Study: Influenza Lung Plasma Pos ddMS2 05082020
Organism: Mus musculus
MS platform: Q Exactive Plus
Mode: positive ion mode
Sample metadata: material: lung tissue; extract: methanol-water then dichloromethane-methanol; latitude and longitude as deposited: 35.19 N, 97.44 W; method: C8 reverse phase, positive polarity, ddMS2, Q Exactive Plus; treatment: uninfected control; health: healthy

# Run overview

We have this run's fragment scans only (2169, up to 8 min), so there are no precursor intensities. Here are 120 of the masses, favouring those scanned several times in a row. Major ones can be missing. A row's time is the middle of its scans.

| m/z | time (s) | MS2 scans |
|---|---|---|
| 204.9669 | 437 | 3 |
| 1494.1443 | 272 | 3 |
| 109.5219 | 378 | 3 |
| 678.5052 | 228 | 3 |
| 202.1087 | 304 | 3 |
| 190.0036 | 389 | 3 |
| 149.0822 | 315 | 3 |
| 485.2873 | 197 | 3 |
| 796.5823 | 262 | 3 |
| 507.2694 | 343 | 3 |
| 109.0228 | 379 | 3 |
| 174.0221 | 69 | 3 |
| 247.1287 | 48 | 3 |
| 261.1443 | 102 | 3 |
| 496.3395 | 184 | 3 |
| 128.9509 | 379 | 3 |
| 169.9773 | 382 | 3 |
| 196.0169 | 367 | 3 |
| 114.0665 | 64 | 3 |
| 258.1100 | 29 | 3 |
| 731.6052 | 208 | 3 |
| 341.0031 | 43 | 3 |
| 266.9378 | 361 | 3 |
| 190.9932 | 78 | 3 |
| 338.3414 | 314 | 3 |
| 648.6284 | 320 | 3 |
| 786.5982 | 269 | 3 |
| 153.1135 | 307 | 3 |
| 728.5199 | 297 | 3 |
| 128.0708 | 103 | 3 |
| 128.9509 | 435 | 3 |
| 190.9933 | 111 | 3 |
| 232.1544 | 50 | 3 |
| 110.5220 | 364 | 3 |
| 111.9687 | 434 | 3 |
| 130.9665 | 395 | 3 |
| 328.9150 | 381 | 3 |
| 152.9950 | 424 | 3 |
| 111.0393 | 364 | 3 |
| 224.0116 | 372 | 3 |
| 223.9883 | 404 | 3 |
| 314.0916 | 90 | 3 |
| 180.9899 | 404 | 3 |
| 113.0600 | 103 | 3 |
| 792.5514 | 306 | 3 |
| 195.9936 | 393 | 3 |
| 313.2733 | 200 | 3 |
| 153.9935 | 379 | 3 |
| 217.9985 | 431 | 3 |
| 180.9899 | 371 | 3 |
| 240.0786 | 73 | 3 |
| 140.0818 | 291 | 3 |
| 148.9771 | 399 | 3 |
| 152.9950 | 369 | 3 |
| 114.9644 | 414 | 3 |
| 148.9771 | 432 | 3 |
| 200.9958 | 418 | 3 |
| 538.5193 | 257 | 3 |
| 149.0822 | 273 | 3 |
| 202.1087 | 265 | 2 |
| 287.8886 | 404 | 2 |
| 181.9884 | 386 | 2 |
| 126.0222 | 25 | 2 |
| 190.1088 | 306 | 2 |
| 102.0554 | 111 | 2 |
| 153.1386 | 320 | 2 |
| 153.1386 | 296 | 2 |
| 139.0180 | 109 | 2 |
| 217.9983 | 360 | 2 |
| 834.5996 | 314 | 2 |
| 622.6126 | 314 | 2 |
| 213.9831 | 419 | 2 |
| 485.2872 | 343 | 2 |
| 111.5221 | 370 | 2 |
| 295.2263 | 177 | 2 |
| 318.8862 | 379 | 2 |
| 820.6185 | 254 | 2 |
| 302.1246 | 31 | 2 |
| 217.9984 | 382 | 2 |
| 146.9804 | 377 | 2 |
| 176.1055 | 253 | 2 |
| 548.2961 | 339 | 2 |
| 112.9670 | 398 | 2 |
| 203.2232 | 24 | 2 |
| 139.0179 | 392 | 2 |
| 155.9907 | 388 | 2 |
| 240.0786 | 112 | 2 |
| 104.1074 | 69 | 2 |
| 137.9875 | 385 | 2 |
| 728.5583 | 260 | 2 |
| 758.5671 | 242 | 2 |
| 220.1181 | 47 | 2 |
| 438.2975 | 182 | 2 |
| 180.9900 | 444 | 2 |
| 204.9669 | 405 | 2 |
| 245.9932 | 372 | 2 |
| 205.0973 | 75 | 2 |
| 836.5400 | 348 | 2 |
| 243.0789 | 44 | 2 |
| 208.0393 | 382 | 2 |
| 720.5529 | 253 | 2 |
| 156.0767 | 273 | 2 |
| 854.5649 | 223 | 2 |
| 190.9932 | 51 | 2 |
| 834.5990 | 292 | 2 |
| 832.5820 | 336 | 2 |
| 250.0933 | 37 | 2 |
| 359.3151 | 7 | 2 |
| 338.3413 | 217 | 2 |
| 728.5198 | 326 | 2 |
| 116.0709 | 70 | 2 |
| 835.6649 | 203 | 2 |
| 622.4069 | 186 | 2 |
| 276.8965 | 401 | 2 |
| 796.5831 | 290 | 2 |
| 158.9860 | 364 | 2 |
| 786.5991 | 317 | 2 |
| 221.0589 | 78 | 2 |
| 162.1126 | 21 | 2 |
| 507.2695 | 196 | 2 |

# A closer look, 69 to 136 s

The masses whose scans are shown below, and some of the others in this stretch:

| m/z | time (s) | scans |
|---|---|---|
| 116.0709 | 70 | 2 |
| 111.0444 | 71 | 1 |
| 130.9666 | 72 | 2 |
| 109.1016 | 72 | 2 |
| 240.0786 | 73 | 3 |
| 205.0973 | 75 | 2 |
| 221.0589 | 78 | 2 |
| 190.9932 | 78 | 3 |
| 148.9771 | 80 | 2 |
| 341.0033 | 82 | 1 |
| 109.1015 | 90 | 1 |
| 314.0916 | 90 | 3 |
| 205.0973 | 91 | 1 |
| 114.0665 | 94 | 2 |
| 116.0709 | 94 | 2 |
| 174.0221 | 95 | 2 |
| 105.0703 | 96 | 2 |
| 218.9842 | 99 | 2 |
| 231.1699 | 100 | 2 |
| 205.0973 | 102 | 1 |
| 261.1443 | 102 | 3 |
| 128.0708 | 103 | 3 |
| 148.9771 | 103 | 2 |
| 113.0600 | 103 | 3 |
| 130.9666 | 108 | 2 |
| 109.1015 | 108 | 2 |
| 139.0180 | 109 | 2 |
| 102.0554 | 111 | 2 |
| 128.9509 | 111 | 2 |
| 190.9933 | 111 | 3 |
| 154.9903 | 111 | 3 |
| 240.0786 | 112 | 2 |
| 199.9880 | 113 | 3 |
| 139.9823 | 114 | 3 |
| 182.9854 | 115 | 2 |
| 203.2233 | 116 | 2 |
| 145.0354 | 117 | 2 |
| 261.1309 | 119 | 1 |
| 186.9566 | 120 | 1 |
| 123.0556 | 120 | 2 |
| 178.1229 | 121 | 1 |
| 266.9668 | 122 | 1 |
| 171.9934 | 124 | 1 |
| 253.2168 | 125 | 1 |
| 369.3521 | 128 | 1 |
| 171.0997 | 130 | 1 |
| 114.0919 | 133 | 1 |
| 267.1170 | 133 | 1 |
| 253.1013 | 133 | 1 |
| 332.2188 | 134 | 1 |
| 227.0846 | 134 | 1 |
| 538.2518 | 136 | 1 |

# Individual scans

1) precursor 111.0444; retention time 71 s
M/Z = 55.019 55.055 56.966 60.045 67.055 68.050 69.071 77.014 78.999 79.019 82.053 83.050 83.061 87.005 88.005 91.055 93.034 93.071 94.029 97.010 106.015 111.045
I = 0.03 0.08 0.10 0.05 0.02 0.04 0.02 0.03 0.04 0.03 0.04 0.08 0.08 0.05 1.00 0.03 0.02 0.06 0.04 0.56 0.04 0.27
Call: C6H7O2+; most likely C6H6O2 as [M+H]+. No structure assigned. Much of the strong signal is not assigned to this ion.

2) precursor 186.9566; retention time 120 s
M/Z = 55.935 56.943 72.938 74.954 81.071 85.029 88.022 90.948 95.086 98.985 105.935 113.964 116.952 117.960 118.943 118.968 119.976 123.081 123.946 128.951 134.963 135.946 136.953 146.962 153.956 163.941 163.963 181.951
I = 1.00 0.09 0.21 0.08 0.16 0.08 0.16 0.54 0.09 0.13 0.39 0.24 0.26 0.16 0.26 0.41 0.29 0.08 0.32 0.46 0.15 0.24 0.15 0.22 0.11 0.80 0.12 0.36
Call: Reads as inorganic or metal-containing ion.

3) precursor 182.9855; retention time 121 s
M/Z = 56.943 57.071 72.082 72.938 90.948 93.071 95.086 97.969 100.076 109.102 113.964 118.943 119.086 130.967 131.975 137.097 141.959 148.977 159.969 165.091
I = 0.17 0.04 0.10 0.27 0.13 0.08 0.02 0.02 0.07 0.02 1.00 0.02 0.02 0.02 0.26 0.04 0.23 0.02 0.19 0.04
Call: Reads as inorganic or metal-containing ion.

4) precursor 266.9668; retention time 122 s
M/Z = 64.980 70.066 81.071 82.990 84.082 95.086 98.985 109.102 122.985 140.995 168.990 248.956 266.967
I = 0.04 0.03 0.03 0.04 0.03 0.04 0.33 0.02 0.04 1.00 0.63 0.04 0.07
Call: Tentatively 2,3-Bisphosphoglyceric acid, O=C(O)C(COP(=O)(O)O)OP(=O)(O)O (C3H8O10P2, [M+H]+). Likely class: Organic phosphonic acids and derivatives.
Ranked candidates for C3H8O10P2 [M+H]+:
2,3-Bisphosphoglyceric acid, O=C(O)C(COP(=O)(O)O)OP(=O)(O)O, p=0.66
1,3-Bisphosphoglyceric acid, O=C(OP(=O)(O)O)C(O)COP(=O)(O)O, p=0.09
(1,2-dihydroxy-3-oxo-3-phosphonooxypropyl)phosphonic acid, O=C(OP(=O)(O)O)C(O)C(O)P(=O)(O)O, p=0.03
something else, p=0.22
Assigned peaks:
266.967 C3H9O10P2+ precursor
168.990 C3H6O6P+ (H3PO4 lost)
140.995 C2H6O5P+ (CH3O5P lost)
122.985 C2H4O4P+ (CH5O6P lost)
98.985 H4O4P+ (C3H5O6P lost)
82.990 H4O3P+ (C3H5O7P lost)

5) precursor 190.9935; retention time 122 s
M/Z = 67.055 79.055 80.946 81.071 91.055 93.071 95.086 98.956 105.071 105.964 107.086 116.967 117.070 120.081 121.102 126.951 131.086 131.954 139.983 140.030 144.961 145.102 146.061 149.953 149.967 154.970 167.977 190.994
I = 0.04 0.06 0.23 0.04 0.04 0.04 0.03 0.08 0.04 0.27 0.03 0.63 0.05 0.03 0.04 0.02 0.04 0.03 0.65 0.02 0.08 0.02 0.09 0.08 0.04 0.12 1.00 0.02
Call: Reads as inorganic or metal-containing ion.

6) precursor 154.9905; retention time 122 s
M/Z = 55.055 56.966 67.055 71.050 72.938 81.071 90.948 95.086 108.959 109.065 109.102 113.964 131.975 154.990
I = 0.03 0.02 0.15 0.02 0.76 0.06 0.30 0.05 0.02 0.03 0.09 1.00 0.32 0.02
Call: Reads as inorganic or metal-containing ion.

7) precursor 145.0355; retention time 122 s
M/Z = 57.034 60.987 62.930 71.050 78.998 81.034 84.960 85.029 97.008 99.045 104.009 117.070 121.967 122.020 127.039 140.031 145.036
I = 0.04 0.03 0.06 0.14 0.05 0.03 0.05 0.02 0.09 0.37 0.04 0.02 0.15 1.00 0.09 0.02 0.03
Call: No formula scored well. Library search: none.

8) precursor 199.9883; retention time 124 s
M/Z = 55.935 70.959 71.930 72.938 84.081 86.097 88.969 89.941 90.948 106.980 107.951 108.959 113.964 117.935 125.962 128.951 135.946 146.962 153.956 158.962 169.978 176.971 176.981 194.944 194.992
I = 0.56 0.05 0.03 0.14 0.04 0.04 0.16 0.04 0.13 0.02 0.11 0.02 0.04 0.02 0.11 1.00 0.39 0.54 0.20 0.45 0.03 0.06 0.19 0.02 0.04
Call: Reads as inorganic or metal-containing ion.

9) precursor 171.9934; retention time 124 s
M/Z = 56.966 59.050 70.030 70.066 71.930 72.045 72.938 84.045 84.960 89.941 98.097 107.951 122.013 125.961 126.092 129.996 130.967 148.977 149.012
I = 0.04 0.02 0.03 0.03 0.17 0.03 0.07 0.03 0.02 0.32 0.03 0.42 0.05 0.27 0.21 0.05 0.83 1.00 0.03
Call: Reads as inorganic or metal-containing ion.

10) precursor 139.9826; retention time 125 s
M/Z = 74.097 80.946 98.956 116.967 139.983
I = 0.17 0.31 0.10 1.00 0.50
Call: Reads as inorganic or metal-containing ion.

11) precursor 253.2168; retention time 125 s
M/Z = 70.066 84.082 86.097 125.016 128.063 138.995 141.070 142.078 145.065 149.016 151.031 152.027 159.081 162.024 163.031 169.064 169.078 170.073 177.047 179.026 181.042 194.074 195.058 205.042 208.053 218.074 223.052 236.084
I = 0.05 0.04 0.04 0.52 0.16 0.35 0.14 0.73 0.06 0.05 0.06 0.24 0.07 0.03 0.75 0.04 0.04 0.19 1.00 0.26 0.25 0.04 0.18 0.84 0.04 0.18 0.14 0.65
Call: Best ion formula, uncertain: C16H29O2+. This scan alone may not settle the call. Much of the strong signal is not assigned to this ion.

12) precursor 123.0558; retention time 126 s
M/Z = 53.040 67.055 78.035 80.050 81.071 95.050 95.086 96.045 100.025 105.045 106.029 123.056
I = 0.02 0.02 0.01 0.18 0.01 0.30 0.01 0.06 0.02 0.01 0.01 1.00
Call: Composition C6H7N2O+; not identified further.

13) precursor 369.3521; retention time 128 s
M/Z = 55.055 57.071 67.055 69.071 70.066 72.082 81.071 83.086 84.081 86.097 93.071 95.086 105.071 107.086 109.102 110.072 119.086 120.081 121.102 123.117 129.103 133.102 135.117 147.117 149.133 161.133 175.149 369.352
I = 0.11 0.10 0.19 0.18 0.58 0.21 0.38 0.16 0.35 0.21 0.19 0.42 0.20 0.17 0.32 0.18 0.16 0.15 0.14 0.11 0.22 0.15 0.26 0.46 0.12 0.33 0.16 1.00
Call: Fragments with one fitting formula: 161.133 C12H17+, 149.133 C11H17+, 147.117 C11H15+, 135.117 C10H15+, 133.102 C10H13+, 123.117 C9H15+, 121.102 C9H13+, 120.081 C8H10N+, 119.086 C9H11+, 110.072 C5H8N3+, 109.102 C8H13+, 107.086 C8H11+, 105.071 C8H9+, 95.086 C7H11+, 93.071 C7H9+, 86.097 C5H12N+, 84.081 C5H10N+, 83.086 C6H11+, 81.071 C6H9+, 72.082 C4H10N+, 70.066 C4H8N+, 69.071 C5H9+, 67.055 C5H7+, 57.071 C4H9+, 55.055 C4H7+. No formula scored well. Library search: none.

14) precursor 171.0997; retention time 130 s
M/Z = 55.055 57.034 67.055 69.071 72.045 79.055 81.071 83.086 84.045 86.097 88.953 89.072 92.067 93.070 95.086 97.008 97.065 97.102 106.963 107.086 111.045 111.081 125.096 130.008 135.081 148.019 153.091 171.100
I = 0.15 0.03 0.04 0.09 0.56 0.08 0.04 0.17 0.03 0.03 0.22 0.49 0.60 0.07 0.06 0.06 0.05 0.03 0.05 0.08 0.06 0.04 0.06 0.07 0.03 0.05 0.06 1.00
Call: Fragments with one fitting formula: 111.045 C6H7O2+, 97.065 C6H9O+. No formula scored well. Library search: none.

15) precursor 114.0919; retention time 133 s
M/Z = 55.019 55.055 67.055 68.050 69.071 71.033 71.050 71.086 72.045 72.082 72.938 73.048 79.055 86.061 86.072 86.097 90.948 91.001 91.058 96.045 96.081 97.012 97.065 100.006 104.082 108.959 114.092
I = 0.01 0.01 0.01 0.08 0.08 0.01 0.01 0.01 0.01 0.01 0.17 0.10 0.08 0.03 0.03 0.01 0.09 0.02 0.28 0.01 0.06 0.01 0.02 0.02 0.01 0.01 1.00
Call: Precursor loses H2O to 96.081, H2O + NH3 to 79.055, CH3NO to 69.071, C2H6O to 68.050. Fragments with one fitting formula: 97.065 C6H9O+, 96.081 C6H10N+, 86.072 C3H8N3+, 86.061 C4H8NO+, 69.071 C5H9+, 68.050 C4H6N+. No formula scored well. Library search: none.

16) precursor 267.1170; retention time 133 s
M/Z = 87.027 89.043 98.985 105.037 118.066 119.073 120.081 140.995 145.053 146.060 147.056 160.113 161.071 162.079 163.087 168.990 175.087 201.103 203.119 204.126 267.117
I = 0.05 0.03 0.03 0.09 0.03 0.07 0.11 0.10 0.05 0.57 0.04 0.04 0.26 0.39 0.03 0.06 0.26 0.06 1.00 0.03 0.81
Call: Fragments with one fitting formula: 120.081 C8H10N+. Tentative formulas, best first: C13H19N2O2S+ 0.44. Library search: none.

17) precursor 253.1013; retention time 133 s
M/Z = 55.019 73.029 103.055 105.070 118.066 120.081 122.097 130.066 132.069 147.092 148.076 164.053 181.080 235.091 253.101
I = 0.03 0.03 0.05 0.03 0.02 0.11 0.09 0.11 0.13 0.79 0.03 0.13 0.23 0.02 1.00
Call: C12H17N2O2S+; most likely C12H16N2O2S as [M+H]+. No structure assigned.
Ranked candidates for C12H16N2O2S [M+H]+:
Cc1cccc(C)c1N=C(N)SCCC(=O)O (in silico), p=0.17
something else, p=0.83
Assigned peaks:
253.101 C12H17N2O2S+ precursor
181.080 C9H13N2S+ (C3H4O2 lost)
164.053 C9H10NS+ (C3H7NO2 lost)
147.092 C9H11N2+ (C3H6O2S lost)
132.069 C8H8N2+•
130.066 C9H8N+ (C3H9NO2S lost)
122.097 C8H12N+ (C4H5NO2S lost)
120.081 C8H10N+ (C4H7NO2S lost)
103.055 C8H7+ (C4H10N2O2S lost)
73.029 C3H5O2+ (C9H12N2S lost)

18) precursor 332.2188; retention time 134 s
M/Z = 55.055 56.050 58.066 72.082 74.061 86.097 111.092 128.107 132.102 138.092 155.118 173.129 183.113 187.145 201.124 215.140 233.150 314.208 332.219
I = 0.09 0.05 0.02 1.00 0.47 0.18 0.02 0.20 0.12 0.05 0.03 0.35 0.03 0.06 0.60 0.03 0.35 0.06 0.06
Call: C15H30N3O5+; most likely C15H29N3O5 as [M+H]+. No structure assigned. Likely class: Polypeptides.
Ranked candidates for C15H29N3O5 [M+H]+:
Val-Thr-Leu, CC(C)CC(NC(=O)C(NC(=O)C(N)C(C)C)C(C)O)C(=O)O, p=0.16
Val-Thr-Ile, CCC(C)C(NC(=O)C(NC(=O)C(N)C(C)C)C(C)O)C(=O)O, p=0.06
something else, p=0.78
Assigned peaks:
332.219 C15H30N3O5+ precursor
233.150 C10H21N2O4+ (C5H9NO lost)
201.124 C9H17N2O3+ (C6H13NO2 lost)
187.145 C9H19N2O2+ (C6H11NO3 lost)
173.129 C8H17N2O2+ (C7H13NO3 lost)
138.092 C8H12NO+ (C7H18N2O4 lost)
132.102 C6H14NO2+
128.107 C7H14NO+
86.097 C5H12N+
74.061 C3H8NO+
72.082 C4H10N+
56.050 C3H6N+
55.055 C4H7+

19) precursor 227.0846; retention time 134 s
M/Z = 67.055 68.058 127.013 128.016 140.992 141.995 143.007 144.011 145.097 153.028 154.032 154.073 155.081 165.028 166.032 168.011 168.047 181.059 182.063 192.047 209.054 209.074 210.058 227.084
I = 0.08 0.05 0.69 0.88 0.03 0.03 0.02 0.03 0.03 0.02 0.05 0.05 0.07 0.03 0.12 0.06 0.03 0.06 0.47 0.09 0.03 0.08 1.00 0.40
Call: Reads as iron adduct ion (FeC9H19N2O+).

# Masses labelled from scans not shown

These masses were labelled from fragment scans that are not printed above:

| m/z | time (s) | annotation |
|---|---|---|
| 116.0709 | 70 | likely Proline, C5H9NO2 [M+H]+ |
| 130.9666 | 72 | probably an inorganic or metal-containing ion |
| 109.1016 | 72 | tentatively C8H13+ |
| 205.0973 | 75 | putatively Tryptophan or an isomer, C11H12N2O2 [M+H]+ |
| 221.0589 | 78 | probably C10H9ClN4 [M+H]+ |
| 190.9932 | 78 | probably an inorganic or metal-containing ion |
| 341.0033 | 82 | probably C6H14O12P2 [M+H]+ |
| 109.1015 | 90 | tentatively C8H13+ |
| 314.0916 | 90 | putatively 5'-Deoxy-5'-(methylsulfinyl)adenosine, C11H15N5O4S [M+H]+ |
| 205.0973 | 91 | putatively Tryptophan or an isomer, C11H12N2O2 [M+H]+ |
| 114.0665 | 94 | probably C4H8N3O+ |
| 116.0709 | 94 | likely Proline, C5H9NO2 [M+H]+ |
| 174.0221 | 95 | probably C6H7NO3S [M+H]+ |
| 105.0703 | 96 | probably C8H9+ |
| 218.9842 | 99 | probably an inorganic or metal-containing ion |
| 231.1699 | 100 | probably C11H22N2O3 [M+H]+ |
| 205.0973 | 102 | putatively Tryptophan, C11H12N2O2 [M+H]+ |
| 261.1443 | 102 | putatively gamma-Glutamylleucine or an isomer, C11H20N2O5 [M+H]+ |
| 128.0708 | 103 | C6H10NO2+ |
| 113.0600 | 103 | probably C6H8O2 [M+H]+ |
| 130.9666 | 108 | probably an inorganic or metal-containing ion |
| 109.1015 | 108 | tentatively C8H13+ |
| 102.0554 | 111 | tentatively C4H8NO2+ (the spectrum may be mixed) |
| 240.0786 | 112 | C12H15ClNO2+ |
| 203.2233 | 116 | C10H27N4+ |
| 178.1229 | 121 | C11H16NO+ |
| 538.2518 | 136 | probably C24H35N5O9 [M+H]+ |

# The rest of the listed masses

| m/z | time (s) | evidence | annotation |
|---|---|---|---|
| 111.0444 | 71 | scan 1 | probably C6H6O2 [M+H]+ (the spectrum may be mixed) |
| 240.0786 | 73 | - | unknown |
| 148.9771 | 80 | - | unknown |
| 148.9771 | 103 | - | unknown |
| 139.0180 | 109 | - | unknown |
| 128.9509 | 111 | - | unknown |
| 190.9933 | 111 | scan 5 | probably an inorganic or metal-containing ion |
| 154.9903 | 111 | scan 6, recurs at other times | probably an inorganic or metal-containing ion (perhaps background, or a peak's tail) |
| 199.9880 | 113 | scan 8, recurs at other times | probably an inorganic or metal-containing ion (perhaps background, or a peak's tail) |
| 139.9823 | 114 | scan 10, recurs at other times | probably an inorganic or metal-containing ion (perhaps background, or a peak's tail) |
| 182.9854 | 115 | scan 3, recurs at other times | probably an inorganic or metal-containing ion (perhaps background, or a peak's tail) |
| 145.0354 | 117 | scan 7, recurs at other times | unknown (perhaps background, or a peak's tail) |
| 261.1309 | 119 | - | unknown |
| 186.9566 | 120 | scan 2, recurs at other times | probably an inorganic or metal-containing ion (perhaps background, or a peak's tail) |
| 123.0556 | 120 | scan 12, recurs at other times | probably C6H7N2O+ (perhaps background, or a peak's tail) |
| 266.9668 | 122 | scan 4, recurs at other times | tentatively 2,3-Bisphosphoglyceric acid, C3H8O10P2 [M+H]+ (perhaps background, or a peak's tail) |
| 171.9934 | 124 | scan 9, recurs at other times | probably an inorganic or metal-containing ion (perhaps background, or a peak's tail) |
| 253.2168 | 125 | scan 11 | tentatively C16H29O2+ (the spectrum may be mixed) |
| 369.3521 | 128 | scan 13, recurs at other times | unknown (perhaps background, or a peak's tail) |
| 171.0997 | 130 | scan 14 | unknown |
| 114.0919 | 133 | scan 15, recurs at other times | unknown (perhaps background, or a peak's tail) |
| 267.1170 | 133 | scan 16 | unknown |
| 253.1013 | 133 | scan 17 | probably C12H16N2O2S [M+H]+ |
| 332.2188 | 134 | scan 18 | probably C15H29N3O5 [M+H]+ |
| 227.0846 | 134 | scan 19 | probably an iron adduct ion |